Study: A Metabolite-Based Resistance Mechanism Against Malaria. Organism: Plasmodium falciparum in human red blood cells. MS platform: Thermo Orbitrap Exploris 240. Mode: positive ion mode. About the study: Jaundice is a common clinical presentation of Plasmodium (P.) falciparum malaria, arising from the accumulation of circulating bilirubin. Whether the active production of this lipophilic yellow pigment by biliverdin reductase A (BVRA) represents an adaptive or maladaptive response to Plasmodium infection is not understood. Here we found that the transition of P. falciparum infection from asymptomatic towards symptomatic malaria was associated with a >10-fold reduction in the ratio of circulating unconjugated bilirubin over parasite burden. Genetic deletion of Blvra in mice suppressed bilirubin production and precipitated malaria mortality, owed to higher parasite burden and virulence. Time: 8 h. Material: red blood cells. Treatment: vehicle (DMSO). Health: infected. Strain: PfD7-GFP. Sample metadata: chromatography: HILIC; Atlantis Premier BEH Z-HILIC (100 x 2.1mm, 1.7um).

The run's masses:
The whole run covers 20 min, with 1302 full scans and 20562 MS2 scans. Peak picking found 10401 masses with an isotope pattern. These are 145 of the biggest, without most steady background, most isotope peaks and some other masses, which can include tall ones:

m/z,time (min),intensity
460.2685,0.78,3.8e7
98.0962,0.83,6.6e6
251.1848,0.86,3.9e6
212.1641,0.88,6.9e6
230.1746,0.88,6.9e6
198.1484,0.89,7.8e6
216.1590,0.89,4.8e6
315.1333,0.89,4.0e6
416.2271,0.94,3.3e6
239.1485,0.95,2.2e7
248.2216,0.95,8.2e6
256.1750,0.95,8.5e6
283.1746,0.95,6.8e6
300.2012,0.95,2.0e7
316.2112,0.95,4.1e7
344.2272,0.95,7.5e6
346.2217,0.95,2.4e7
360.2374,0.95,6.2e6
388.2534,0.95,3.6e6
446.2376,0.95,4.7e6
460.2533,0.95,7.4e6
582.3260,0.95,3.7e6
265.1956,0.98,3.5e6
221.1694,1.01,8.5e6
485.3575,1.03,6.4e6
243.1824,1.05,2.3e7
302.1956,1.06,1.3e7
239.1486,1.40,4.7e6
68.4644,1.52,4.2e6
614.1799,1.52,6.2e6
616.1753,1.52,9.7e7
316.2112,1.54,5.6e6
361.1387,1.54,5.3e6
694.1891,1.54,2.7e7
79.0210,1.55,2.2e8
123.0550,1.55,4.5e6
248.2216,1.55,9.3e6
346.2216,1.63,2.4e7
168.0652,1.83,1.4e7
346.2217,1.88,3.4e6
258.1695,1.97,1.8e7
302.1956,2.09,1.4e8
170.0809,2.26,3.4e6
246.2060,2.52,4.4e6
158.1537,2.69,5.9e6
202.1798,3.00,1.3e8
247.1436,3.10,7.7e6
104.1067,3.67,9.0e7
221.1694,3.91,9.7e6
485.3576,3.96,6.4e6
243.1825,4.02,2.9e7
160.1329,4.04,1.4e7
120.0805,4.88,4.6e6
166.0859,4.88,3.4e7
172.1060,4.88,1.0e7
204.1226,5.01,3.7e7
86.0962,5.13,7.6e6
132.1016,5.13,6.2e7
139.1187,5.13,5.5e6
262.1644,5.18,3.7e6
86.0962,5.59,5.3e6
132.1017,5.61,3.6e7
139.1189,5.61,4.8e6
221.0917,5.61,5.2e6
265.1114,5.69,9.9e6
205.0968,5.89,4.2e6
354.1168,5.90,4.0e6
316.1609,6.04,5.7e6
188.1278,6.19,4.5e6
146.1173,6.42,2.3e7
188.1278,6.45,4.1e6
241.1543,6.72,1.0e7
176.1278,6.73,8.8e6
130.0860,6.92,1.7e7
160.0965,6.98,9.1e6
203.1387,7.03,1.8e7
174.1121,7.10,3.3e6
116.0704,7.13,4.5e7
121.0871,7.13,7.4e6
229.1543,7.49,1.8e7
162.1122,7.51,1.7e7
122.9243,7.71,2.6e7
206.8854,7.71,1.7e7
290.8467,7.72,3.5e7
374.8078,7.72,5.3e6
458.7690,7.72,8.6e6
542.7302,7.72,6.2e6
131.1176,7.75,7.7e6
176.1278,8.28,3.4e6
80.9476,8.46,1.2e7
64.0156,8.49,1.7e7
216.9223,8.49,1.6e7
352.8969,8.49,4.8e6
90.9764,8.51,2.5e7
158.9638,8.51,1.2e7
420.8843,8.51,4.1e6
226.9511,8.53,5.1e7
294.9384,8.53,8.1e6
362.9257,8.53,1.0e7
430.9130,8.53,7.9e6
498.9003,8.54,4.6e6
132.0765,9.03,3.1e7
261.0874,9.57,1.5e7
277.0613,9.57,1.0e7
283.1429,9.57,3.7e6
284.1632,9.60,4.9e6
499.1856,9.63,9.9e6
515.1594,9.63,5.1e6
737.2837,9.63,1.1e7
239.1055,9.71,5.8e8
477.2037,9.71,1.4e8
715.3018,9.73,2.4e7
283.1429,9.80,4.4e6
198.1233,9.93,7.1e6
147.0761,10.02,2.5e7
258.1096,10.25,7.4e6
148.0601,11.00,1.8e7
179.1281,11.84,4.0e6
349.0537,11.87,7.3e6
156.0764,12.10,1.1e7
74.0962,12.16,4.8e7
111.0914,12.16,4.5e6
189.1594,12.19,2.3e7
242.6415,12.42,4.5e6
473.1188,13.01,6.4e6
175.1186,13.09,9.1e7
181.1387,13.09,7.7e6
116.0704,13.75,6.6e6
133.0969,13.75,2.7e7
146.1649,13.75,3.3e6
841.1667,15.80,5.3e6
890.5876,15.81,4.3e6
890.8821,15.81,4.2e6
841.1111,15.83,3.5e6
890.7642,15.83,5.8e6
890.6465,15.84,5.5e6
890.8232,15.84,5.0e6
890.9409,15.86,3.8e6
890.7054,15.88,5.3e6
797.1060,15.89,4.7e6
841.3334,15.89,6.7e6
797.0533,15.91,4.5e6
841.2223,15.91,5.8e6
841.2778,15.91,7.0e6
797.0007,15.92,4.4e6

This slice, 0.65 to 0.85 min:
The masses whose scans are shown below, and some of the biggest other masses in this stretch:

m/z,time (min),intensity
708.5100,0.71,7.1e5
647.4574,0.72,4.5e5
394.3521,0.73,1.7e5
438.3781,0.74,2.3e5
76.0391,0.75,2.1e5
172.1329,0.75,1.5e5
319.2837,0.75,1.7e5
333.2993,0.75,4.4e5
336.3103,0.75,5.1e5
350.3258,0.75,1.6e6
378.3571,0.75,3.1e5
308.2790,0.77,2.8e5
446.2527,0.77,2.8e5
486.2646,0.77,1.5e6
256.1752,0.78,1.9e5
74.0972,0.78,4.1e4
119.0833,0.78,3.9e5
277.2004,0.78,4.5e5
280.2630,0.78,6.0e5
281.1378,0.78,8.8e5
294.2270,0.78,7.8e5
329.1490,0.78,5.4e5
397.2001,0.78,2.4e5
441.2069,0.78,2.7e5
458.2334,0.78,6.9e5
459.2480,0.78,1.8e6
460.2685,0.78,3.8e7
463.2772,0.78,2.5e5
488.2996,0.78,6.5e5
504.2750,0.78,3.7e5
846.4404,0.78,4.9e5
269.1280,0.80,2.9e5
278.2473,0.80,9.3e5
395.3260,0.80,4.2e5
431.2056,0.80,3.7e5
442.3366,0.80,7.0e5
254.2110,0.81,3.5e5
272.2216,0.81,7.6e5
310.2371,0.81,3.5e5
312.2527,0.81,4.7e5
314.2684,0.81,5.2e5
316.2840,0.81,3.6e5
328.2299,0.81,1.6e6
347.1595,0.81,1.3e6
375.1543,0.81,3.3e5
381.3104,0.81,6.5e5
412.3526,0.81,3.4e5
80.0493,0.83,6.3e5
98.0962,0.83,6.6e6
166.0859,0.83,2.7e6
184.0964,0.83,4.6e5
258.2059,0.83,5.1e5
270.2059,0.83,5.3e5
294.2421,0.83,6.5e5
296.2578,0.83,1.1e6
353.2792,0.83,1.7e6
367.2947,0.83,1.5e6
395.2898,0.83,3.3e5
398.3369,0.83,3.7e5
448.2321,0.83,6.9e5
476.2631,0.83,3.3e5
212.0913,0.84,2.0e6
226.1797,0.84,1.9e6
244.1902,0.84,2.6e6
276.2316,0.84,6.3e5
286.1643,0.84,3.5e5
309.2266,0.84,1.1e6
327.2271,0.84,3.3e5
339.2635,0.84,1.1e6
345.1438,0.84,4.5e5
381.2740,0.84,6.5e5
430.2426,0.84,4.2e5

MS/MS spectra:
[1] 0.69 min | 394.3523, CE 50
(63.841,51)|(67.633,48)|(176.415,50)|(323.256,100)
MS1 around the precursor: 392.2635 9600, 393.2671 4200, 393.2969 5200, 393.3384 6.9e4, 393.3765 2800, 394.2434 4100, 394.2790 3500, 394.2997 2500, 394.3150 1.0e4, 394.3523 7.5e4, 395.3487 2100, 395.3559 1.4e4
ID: Ion formula C21H48NO5+; adduct and structure open. A better scan would help confirm this. Much of the strong signal is not assigned to this ion.

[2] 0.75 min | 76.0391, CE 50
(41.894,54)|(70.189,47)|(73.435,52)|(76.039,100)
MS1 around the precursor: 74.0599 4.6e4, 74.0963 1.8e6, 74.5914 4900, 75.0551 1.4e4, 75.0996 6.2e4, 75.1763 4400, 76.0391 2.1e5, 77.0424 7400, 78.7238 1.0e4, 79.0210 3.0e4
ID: Ion formula probably C2H6NO2+. A better scan would help confirm this. Much of the strong signal is not assigned to this ion.

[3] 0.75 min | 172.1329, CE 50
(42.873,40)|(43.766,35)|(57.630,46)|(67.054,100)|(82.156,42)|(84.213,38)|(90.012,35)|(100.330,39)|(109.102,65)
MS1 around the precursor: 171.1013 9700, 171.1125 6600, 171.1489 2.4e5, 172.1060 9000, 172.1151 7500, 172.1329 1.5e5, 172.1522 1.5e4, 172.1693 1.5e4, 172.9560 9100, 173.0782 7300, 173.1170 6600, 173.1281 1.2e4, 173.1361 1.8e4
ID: Ion formula C9H18NO2+; adduct and structure open. Much of the strong signal is not assigned to this ion.

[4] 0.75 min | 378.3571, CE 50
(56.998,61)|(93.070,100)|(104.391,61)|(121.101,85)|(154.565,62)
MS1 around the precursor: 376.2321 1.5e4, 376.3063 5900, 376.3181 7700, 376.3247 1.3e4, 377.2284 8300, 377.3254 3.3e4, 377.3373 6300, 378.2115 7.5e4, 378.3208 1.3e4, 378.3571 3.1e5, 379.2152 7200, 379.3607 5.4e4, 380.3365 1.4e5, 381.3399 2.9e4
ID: Tentatively 2-[2-(2-pentadecoxyethoxy)ethoxy]ethanol, CCCCCCCCCCCCCCCOCCOCCOCCO or a related isomer (C21H44O4, [M+NH4]+). A better scan would help confirm this. Confidence 0.51.
Ranked candidates for C21H44O4 [M+NH4]+:
  2-[2-(2-pentadecoxyethoxy)ethoxy]ethanol, CCCCCCCCCCCCCCCOCCOCCOCCO, p=26%
  something else, p=74%
Fragment ions:
  56.998 = C2HO2+
  93.070 = C7H9+
  121.101 = C9H13+

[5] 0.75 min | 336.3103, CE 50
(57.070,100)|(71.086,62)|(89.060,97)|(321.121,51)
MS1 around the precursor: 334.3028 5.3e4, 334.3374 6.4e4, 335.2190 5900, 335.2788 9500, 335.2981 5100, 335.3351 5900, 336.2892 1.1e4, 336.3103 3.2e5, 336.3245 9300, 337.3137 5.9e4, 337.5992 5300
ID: Ion formula C18H42NO4+; adduct and structure open. Another ion of the same compound would help confirm this. Confidence 0.98.
Fragment ions:
  57.070 = C4H9+
  71.086 = C5H11+

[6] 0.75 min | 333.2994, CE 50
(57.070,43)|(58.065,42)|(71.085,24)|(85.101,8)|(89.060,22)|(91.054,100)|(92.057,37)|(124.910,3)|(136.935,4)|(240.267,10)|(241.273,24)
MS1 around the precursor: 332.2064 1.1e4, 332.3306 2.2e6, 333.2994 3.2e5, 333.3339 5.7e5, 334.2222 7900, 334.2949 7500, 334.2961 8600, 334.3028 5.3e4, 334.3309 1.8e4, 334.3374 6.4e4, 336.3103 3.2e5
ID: Tentatively 2-[2-(2-tridecoxyethoxy)ethoxy]ethanol, CCCCCCCCCCCCCOCCOCCOCCO or a related isomer (C19H40O4, [M+H]+). Confidence 0.52. The spectrum may be mixed.
Fragment ions:
  57.070 = C4H9+
  71.085 = C5H11+
  85.101 = C6H13+
  91.054 = C7H7+

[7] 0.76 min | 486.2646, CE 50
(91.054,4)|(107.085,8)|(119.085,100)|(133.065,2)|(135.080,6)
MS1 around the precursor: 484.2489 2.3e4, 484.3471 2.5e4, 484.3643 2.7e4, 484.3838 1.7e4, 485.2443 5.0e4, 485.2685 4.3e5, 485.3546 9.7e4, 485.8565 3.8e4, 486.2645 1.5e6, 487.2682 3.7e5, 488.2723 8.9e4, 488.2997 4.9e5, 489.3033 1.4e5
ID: Small ions: 135.080 C9H11O+, 119.085 C9H11+, 107.085 C8H11+.

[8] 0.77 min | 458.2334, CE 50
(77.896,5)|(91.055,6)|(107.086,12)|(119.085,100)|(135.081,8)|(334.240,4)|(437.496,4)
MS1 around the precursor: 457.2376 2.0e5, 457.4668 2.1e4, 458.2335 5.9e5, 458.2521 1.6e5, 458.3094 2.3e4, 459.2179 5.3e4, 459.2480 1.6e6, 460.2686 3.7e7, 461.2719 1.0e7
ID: Formula candidates: C17H36N3O11+ 0.11. Small ions: 135.081 C9H11O+, 119.085 C9H11+, 107.086 C8H11+, 91.055 C7H7+.

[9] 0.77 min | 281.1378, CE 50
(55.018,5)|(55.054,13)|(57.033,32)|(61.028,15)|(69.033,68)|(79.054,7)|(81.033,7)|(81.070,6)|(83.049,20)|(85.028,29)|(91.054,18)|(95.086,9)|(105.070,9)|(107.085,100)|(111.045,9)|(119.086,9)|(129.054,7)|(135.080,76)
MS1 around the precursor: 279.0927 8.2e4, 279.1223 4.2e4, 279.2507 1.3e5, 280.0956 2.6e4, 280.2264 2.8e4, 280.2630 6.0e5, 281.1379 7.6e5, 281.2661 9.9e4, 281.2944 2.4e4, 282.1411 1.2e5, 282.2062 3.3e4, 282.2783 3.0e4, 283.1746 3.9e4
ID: Ion formula C15H21O5+; adduct and structure open. Confidence 1.00.
Ranked candidates for C15H22O6 [M+H-H2O]+:
  Cc1ccc(C2OC(CO)C(O)C(C(O)CO)O2)cc1C, p=27%
  Cc1ccc(C2OCC(O)C(C(O)C(O)CO)O2)cc1C, p=9%
  Cc1ccc(C2OCC(O)C(C(O)C(O)CO)O2)c(C)c1, p=7%
  something else, p=57%
Fragment ions:
  55.018 = C3H3O+
  55.054 = C4H7+
  57.033 = C3H5O+
  61.028 = C2H5O2+
  69.033 = C4H5O+
  79.054 = C6H7+
  81.033 = C5H5O+
  81.070 = C6H9+
  83.049 = C5H7O+
  85.028 = C4H5O2+
  91.054 = C7H7+
  95.086 = C7H11+
  105.070 = C8H9+
  107.085 = C8H11+
  111.045 = C6H7O2+
  119.086 = C9H11+
  129.054 = C6H9O3+
  135.080 = C9H11O+

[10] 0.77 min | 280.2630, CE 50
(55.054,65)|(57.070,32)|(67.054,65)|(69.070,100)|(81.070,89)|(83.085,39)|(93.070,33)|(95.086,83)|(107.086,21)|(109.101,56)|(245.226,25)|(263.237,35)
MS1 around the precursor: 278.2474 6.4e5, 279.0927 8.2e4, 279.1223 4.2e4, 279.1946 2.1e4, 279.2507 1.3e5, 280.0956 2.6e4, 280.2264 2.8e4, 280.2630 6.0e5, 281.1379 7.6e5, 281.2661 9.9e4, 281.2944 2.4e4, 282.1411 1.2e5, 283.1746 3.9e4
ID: Ion formula C18H34NO+; adduct and structure open. Confidence 1.00. Likely class: Fatty Acyls.
Fragment ions:
  55.054 = C4H7+
  57.070 = C4H9+
  67.054 = C5H7+
  69.070 = C5H9+
  81.070 = C6H9+
  83.085 = C6H11+
  93.070 = C7H9+
  95.086 = C7H11+
  107.086 = C8H11+
  109.101 = C8H13+
  245.226 = C18H29+
  263.237 = C18H31O+

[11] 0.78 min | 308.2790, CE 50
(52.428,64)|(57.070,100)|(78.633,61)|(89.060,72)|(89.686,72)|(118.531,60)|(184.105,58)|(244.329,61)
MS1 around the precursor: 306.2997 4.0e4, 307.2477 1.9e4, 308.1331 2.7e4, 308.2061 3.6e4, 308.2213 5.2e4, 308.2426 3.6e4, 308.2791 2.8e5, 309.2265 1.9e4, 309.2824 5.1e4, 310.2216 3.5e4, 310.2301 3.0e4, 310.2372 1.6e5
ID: Ion formula C16H38NO4+; adduct and structure open. Another ion of the same compound would help confirm this. Much of the strong signal is not assigned to this ion.

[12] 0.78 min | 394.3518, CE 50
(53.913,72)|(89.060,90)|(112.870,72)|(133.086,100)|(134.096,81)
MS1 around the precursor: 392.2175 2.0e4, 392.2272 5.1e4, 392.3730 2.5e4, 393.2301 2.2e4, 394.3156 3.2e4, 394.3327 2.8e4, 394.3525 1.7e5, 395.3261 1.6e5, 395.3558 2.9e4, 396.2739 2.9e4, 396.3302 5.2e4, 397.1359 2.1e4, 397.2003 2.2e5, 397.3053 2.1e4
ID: Ion formula C21H48NO5+; adduct and structure open. Another ion of the same compound would help confirm this. Confidence 0.97.

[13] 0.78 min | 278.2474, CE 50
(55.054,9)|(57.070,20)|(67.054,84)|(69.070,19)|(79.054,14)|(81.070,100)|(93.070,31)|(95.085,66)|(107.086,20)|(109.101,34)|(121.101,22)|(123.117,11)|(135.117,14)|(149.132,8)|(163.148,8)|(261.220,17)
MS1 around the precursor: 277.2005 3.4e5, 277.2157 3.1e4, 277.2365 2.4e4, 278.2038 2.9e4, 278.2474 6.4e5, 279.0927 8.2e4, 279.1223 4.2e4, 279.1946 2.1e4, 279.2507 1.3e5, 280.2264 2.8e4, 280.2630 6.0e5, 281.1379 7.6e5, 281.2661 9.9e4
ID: Ion formula C18H32NO+; adduct and structure open. Confidence 0.98.
Fragment ions:
  55.054 = C4H7+
  57.070 = C4H9+
  67.054 = C5H7+
  69.070 = C5H9+
  79.054 = C6H7+
  81.070 = C6H9+
  93.070 = C7H9+
  95.085 = C7H11+
  107.086 = C8H11+
  109.101 = C8H13+
  121.101 = C9H13+
  123.117 = C9H15+
  135.117 = C10H15+
  149.132 = C11H17+
  163.148 = C12H19+

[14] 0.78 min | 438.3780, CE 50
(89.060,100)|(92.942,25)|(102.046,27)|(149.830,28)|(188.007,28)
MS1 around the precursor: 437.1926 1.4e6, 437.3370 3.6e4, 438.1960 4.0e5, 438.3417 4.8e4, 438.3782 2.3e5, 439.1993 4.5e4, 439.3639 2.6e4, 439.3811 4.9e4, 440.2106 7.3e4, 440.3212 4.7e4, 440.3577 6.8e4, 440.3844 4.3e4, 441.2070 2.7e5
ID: C23H52NO6+; most likely C23H48O6 as [M+NH4]+. No structure assigned. Confidence 0.92. Likely class: Organooxygen compounds. A better scan would help confirm this. The spectrum may be mixed.
Fragment ions:
  102.046 = C8H6+•

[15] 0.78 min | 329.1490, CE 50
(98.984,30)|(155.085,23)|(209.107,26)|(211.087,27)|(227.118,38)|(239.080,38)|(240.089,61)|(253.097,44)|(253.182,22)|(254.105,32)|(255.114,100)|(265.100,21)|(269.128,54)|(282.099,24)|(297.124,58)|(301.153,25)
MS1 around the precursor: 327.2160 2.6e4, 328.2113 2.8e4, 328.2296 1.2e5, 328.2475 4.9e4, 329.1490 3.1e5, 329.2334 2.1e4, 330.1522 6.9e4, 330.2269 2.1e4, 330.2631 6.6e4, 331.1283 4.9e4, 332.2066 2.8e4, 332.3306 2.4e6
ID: C18H21N2O4+; most likely C18H20N2O4 as [M+H]+. No structure assigned. Confidence 0.86.
Ranked candidates for C18H20N2O4 [M+H]+:
  C=CC1=C(C)C(=O)NC1=Cc1[nH]c(C=O)c(CCC(=O)OC)c1C, p=13%
  CCC1=C2CCc3c([nH]c(C=O)c3CCC(=O)OC)C=C2NC1=O, p=6%
  C=CC1=C(C)C(=Cc2[nH]c(C=O)c(CCC(=O)OC)c2C)NC1=O, p=5%
  something else, p=76%
Fragment ions:
  155.085 = C12H11+
  209.107 = C14H13N2+
  211.087 = C13H11N2O+
  227.118 = C14H15N2O+
  240.089 = C14H12N2O2+•
  253.097 = C15H13N2O2+
  254.105 = C15H14N2O2+•
  269.128 = C16H17N2O2+
  282.099 = C16H14N2O3+•
  297.124 = C17H17N2O3+

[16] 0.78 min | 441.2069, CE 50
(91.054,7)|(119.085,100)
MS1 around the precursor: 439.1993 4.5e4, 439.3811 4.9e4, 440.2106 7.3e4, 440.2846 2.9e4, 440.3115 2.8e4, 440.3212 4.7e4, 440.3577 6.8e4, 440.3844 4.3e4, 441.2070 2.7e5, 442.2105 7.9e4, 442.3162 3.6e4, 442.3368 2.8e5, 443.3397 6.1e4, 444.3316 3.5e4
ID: Small ions: 119.085 C9H11+, 91.054 C7H7+.

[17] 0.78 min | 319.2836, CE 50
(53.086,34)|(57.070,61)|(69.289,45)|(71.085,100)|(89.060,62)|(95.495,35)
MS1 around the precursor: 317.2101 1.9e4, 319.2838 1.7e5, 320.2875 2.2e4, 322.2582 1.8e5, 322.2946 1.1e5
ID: Ion formula C18H39O4+; adduct and structure open. Confidence 1.00. Likely class: Organooxygen compounds.
Ranked candidates for C18H38O4 [M+H]+:
  Triethylene Glycol Monododecyl Ether, CCCCCCCCCCCCOCCOCCOCCO, p=29%
  2-[2-[2-(10-methylundecoxy)ethoxy]ethoxy]ethanol, CC(C)CCCCCCCCCOCCOCCOCCO, p=5%
  something else, p=66%
Fragment ions:
  57.070 = C4H9+
  71.085 = C5H11+

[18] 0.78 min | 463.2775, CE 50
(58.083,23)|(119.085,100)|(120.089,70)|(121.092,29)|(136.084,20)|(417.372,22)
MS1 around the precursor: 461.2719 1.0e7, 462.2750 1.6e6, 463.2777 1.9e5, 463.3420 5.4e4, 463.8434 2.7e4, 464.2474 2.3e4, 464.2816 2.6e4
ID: Ion formula probably C25H39N2O6+. Another ion of the same compound would help confirm this. Confidence 0.80.
Fragment ions:
  119.085 = C9H11+

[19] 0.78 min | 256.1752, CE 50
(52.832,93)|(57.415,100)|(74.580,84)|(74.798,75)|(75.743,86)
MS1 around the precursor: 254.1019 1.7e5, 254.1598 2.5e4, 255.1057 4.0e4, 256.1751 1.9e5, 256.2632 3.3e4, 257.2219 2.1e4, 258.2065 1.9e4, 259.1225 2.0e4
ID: Ion formula C10H26NO6+; adduct and structure open. A better scan would help confirm this. Much of the strong signal is not assigned to this ion.

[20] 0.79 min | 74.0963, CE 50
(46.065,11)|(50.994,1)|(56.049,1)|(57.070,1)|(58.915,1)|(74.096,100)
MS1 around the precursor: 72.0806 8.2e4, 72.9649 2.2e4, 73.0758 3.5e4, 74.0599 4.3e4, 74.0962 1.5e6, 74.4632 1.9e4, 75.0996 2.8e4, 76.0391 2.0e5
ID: Ion formula C4H12N+; adduct and structure open. Confidence 1.00. Likely class: Organonitrogen compounds.
Fragment ions:
  46.065 = C2H8N+
  57.070 = C4H9+
  74.096 = C4H12N+ (precursor)

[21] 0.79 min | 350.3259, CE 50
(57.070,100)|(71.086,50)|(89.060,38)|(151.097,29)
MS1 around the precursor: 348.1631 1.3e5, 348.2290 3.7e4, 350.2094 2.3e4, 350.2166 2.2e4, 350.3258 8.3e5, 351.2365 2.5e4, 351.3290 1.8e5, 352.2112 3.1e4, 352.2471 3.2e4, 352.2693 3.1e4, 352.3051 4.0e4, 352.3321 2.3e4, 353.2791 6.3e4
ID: C19H44NO4+; most likely C19H40O4 as [M+NH4]+. No structure assigned. Confidence 0.96. Likely class: Organooxygen compounds.
Ranked candidates for C19H40O4 [M+NH4]+:
  2-[2-(2-tridecoxyethoxy)ethoxy]ethanol, CCCCCCCCCCCCCOCCOCCOCCO, p=46%
  2-[2-[2-(11-methyldodecoxy)ethoxy]ethoxy]ethanol, CC(C)CCCCCCCCCCOCCOCCOCCO, p=7%
  something else, p=47%
Fragment ions:
  57.070 = C4H9+
  71.086 = C5H11+
  151.097 = C6H15O4+

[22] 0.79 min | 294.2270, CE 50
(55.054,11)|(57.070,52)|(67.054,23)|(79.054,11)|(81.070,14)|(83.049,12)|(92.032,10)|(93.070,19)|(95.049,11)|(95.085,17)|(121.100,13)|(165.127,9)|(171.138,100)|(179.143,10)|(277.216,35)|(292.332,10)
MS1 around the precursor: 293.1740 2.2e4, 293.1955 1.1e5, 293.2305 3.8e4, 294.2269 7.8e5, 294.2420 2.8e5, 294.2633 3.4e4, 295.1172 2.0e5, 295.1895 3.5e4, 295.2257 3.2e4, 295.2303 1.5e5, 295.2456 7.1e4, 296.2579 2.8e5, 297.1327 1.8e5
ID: Ion formula probably C14H32NO5+. A better scan would help confirm this. Confidence 0.87.
Ranked candidates for C14H28O5 [M+NH4]+:
  2-[2-(2-hydroxyethoxy)ethoxy]ethyl 6-methylheptanoate, CC(C)CCCCC(=O)OCCOCCOCCO, p=12%
  2-[2-(2-hydroxyethoxy)ethoxy]ethyl octanoate, CCCCCCCC(=O)OCCOCCOCCO, p=5%
  2-[2-(2-hydroxyethoxy)ethoxy]ethyl 2-ethylhexanoate, CCCCC(CC)C(=O)OCCOCCOCCO, p=3%
  something else, p=80%
Fragment ions:
  55.054 = C4H7+
  57.070 = C4H9+
  67.054 = C5H7+
  79.054 = C6H7+
  81.070 = C6H9+
  83.049 = C5H7O+
  93.070 = C7H9+
  95.049 = C6H7O+
  95.085 = C7H11+
  121.100 = C9H13+
  165.127 = C11H17O+
  179.143 = C12H19O+

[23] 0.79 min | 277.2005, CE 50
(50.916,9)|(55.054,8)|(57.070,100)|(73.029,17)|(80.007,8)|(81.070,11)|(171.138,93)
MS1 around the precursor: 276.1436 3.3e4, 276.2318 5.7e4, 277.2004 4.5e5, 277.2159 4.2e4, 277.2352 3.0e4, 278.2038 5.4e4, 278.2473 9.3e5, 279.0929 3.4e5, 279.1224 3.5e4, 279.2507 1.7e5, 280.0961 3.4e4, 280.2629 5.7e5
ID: C14H29O5+; most likely C14H28O5 as [M+H]+. No structure assigned. Confidence 0.96. Likely class: Fatty Acyls.
Fragment ions:
  55.054 = C4H7+
  57.070 = C4H9+
  73.029 = C3H5O2+
  81.070 = C6H9+
  171.138 = C10H19O2+

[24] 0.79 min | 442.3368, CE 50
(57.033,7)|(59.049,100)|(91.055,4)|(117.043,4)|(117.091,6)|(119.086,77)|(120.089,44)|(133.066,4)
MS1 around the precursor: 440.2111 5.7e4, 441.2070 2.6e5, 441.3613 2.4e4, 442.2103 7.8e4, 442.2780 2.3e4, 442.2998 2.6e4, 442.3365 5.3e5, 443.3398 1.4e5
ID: [M+NH4]+ of C21H44O8; best candidate, uncertain: PPG (7), CC(O)COC(C)COC(C)COC(C)COC(C)COC(C)COC(C)CO. Confidence 0.57.
Ranked candidates for C21H44O8 [M+NH4]+:
  PPG (7), CC(O)COC(C)COC(C)COC(C)COC(C)COC(C)COC(C)CO, p=57%
  something else, p=43%
Fragment ions:
  57.033 = C3H5O+
  59.049 = C3H7O+
  91.055 = C7H7+
  117.091 = C6H13O2+
  119.086 = C9H11+
  133.066 = C9H9O+

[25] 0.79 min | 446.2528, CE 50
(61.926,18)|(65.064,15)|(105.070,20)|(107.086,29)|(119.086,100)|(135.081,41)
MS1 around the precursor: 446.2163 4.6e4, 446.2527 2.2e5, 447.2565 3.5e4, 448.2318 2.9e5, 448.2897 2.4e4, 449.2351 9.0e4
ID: C25H36NO6+; most likely C25H32O6 as [M+NH4]+. No structure assigned. Confidence 0.86.
Ranked candidates for C25H32O6 [M+NH4]+:
  Cc1ccc(C2OC(C(O)CO)C3OC(c4ccc(C)c(C)c4)OC(C)C3O2)cc1C, p=13%
  Cc1ccc(C2OC3COC(c4ccc(C(C)C)cc4)OC3C(C(O)CO)O2)cc1C, p=9%
  Cc1ccc(C2OCC3OC(c4ccc(C(C)C)cc4)OC(C(O)CO)C3O2)cc1C, p=5%
  something else, p=73%
Fragment ions:
  105.070 = C8H9+
  107.086 = C8H11+
  119.086 = C9H11+
  135.081 = C9H11O+

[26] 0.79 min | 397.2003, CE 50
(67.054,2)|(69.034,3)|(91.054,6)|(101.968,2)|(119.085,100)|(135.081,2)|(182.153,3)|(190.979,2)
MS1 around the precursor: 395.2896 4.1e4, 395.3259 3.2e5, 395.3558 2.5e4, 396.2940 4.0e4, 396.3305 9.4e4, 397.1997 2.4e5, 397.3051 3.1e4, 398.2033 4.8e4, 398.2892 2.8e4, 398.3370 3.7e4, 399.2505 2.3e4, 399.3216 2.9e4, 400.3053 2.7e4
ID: Ion formula C24H29O5+; adduct and structure open. Confidence 0.96.
Ranked candidates for C24H30O6 [M+H-H2O]+:
  Dimethyldibenzylidene sorbitol, Cc1ccc(C2OC3COC(c4ccc(C)c(C)c4)OC3C(C(O)CO)O2)cc1C, p=21%
  Cc1ccc(C)c(C2OC3COC(c4cc(C)ccc4C)OC3C(C(O)CO)O2)c1, p=7%
  something else, p=72%
Fragment ions:
  91.054 = C7H7+
  119.085 = C9H11+

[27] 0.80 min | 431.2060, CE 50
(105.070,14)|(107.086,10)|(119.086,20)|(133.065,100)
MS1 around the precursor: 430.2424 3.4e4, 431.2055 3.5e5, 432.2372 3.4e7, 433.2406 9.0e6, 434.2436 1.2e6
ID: Ion formula probably C24H31O7+. Confidence 0.83.
Fragment ions:
  105.070 = C8H9+
  107.086 = C8H11+
  119.086 = C9H11+
  133.065 = C9H9O+

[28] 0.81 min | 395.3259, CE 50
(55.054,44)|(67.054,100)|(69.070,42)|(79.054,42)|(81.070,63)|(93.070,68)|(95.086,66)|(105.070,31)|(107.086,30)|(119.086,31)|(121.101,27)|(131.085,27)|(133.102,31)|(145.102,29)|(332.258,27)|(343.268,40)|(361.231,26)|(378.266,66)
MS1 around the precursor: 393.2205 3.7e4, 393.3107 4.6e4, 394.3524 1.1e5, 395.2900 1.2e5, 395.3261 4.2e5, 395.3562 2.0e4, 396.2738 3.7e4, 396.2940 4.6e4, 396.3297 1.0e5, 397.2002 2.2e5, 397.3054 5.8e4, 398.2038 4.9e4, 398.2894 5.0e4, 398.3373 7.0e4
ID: Ion formula C23H43N2O3+; adduct and structure open. Confidence 0.99.
Fragment ions:
  55.054 = C4H7+
  67.054 = C5H7+
  69.070 = C5H9+
  79.054 = C6H7+
  81.070 = C6H9+
  93.070 = C7H9+
  95.086 = C7H11+
  105.070 = C8H9+
  107.086 = C8H11+
  119.086 = C9H11+
  121.101 = C9H13+
  131.085 = C10H11+
  133.102 = C10H13+
  145.102 = C11H13+
  332.258 = C21H34NO2+

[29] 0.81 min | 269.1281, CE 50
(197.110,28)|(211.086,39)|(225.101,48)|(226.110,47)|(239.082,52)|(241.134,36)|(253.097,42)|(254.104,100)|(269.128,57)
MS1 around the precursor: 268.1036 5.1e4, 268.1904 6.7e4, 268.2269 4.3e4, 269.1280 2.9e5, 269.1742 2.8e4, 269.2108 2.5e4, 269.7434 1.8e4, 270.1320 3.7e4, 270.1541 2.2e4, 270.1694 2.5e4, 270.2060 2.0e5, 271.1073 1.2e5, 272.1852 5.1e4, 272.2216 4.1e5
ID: Comes out with scan 15, which has this ion among its fragments, so it may be a piece formed before the scan. From this scan alone: C16H17N2O2+; most likely C16H16N2O2 as [M+H]+. No structure assigned. Confidence 0.93.
Ranked candidates for C16H16N2O2 [M+H]+:
  C=C1C=C(C)c2cc3c(C)cc(O)nc3c(O)c2N1C, p=24%
  CC1=C(C)CC2=C(C1)C(=O)c1nc(C)c(C)nc1C2=O, p=9%
  CC1(C)C(=O)Nc2cc3c4c([nH]c3cc21)C(=O)CCC4 (in silico), p=3%
  something else, p=64%
Fragment ions:
  211.086 = C13H11N2O+
  225.101 = C14H13N2O+
  226.110 = C14H14N2O+•
  239.082 = C14H11N2O2+
  253.097 = C15H13N2O2+
  254.104 = C15H14N2O2+•
  269.128 = C16H17N2O2+ (precursor)

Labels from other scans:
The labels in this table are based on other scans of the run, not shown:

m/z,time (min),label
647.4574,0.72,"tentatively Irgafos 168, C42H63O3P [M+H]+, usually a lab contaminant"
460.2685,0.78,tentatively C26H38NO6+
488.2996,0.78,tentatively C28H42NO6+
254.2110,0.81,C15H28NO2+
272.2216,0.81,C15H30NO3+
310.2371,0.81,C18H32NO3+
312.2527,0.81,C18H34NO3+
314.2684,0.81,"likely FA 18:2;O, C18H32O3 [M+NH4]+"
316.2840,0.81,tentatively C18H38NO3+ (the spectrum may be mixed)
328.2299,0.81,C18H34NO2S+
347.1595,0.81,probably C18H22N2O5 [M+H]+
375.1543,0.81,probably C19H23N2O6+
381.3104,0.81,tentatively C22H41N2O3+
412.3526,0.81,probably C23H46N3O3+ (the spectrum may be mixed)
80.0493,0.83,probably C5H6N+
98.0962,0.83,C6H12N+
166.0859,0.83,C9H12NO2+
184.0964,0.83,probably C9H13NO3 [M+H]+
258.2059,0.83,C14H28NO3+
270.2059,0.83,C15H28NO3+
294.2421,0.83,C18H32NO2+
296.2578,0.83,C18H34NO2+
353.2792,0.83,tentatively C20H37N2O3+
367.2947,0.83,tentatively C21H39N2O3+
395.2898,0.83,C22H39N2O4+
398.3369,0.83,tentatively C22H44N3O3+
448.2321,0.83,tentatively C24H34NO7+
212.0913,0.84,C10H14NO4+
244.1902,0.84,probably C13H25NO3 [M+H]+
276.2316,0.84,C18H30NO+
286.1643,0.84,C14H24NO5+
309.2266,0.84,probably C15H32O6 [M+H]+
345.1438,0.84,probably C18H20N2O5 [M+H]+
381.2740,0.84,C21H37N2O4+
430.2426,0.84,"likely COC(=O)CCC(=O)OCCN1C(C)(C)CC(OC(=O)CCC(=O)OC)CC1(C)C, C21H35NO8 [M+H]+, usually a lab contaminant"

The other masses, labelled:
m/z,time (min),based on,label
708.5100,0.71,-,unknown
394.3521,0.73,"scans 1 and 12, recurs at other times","probably C21H48NO5+ (the spectrum may be mixed) (perhaps background, or a peak's tail)"
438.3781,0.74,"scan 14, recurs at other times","probably C23H48O6 [M+NH4]+ (the spectrum may be mixed) (perhaps background, or a peak's tail)"
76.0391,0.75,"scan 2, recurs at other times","tentatively C2H6NO2+ (the spectrum may be mixed) (perhaps background, or a peak's tail)"
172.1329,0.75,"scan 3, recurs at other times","probably C9H18NO2+ (the spectrum may be mixed) (perhaps background, or a peak's tail)"
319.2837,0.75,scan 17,C18H39O4+
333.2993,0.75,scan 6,"tentatively 2-[2-(2-tridecoxyethoxy)ethoxy]ethanol or an isomer, C19H40O4 [M+H]+ (the spectrum may be mixed), usually a lab contaminant"
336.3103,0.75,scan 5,probably C18H42NO4+
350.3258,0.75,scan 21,probably C19H40O4 [M+NH4]+
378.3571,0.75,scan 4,"tentatively 2-[2-(2-pentadecoxyethoxy)ethoxy]ethanol or an isomer, C21H44O4 [M+NH4]+, usually a lab contaminant"
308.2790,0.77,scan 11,probably C16H38NO4+ (the spectrum may be mixed)
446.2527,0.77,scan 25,probably C25H32O6 [M+NH4]+
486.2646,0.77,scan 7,unknown
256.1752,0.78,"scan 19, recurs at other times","probably C10H26NO6+ (the spectrum may be mixed) (perhaps background, or a peak's tail)"
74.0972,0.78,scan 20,C4H12N+
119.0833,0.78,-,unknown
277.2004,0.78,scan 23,probably C14H28O5 [M+H]+
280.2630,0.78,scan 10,C18H34NO+
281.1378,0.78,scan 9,C15H21O5+
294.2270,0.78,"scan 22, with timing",probably [M+NH4]+ of the molecule that gives 277.2004 (C14H28O5)
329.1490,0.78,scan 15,probably C18H20N2O4 [M+H]+
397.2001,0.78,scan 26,C24H29O5+
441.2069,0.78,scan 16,unknown
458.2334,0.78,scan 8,unknown
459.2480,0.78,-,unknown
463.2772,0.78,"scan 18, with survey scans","probably an isotope peak of 460.2685, and not the ion that its scan alone suggests"
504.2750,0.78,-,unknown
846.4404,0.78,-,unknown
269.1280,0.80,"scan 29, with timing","C16H17N2O2+, probably an in-source fragment of the molecule that gives 329.1490 (C18H20N2O4)"
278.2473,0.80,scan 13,C18H32NO+
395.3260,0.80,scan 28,C23H43N2O3+
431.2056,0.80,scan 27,tentatively C24H31O7+
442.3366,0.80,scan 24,"tentatively PPG (7), C21H44O8 [M+NH4]+, usually a lab contaminant"
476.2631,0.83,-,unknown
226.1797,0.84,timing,probably [M+H-H2O]+ of the molecule that gives 244.1902 (C13H25NO3)
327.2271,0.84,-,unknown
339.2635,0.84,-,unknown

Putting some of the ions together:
- At 0.78 min, 2 masses probably come from one molecule, C18H20N2O4: 329.1490 [M+H]+ and 269.1280 fragment.
- At 0.78 min, 2 masses probably come from one molecule, C14H28O5: 277.2004 [M+H]+ and 294.2270 [M+NH4]+.
- At 0.84 min, 2 masses probably come from one molecule, C13H25NO3: 244.1902 [M+H]+ and 226.1797 [M+H-H2O]+.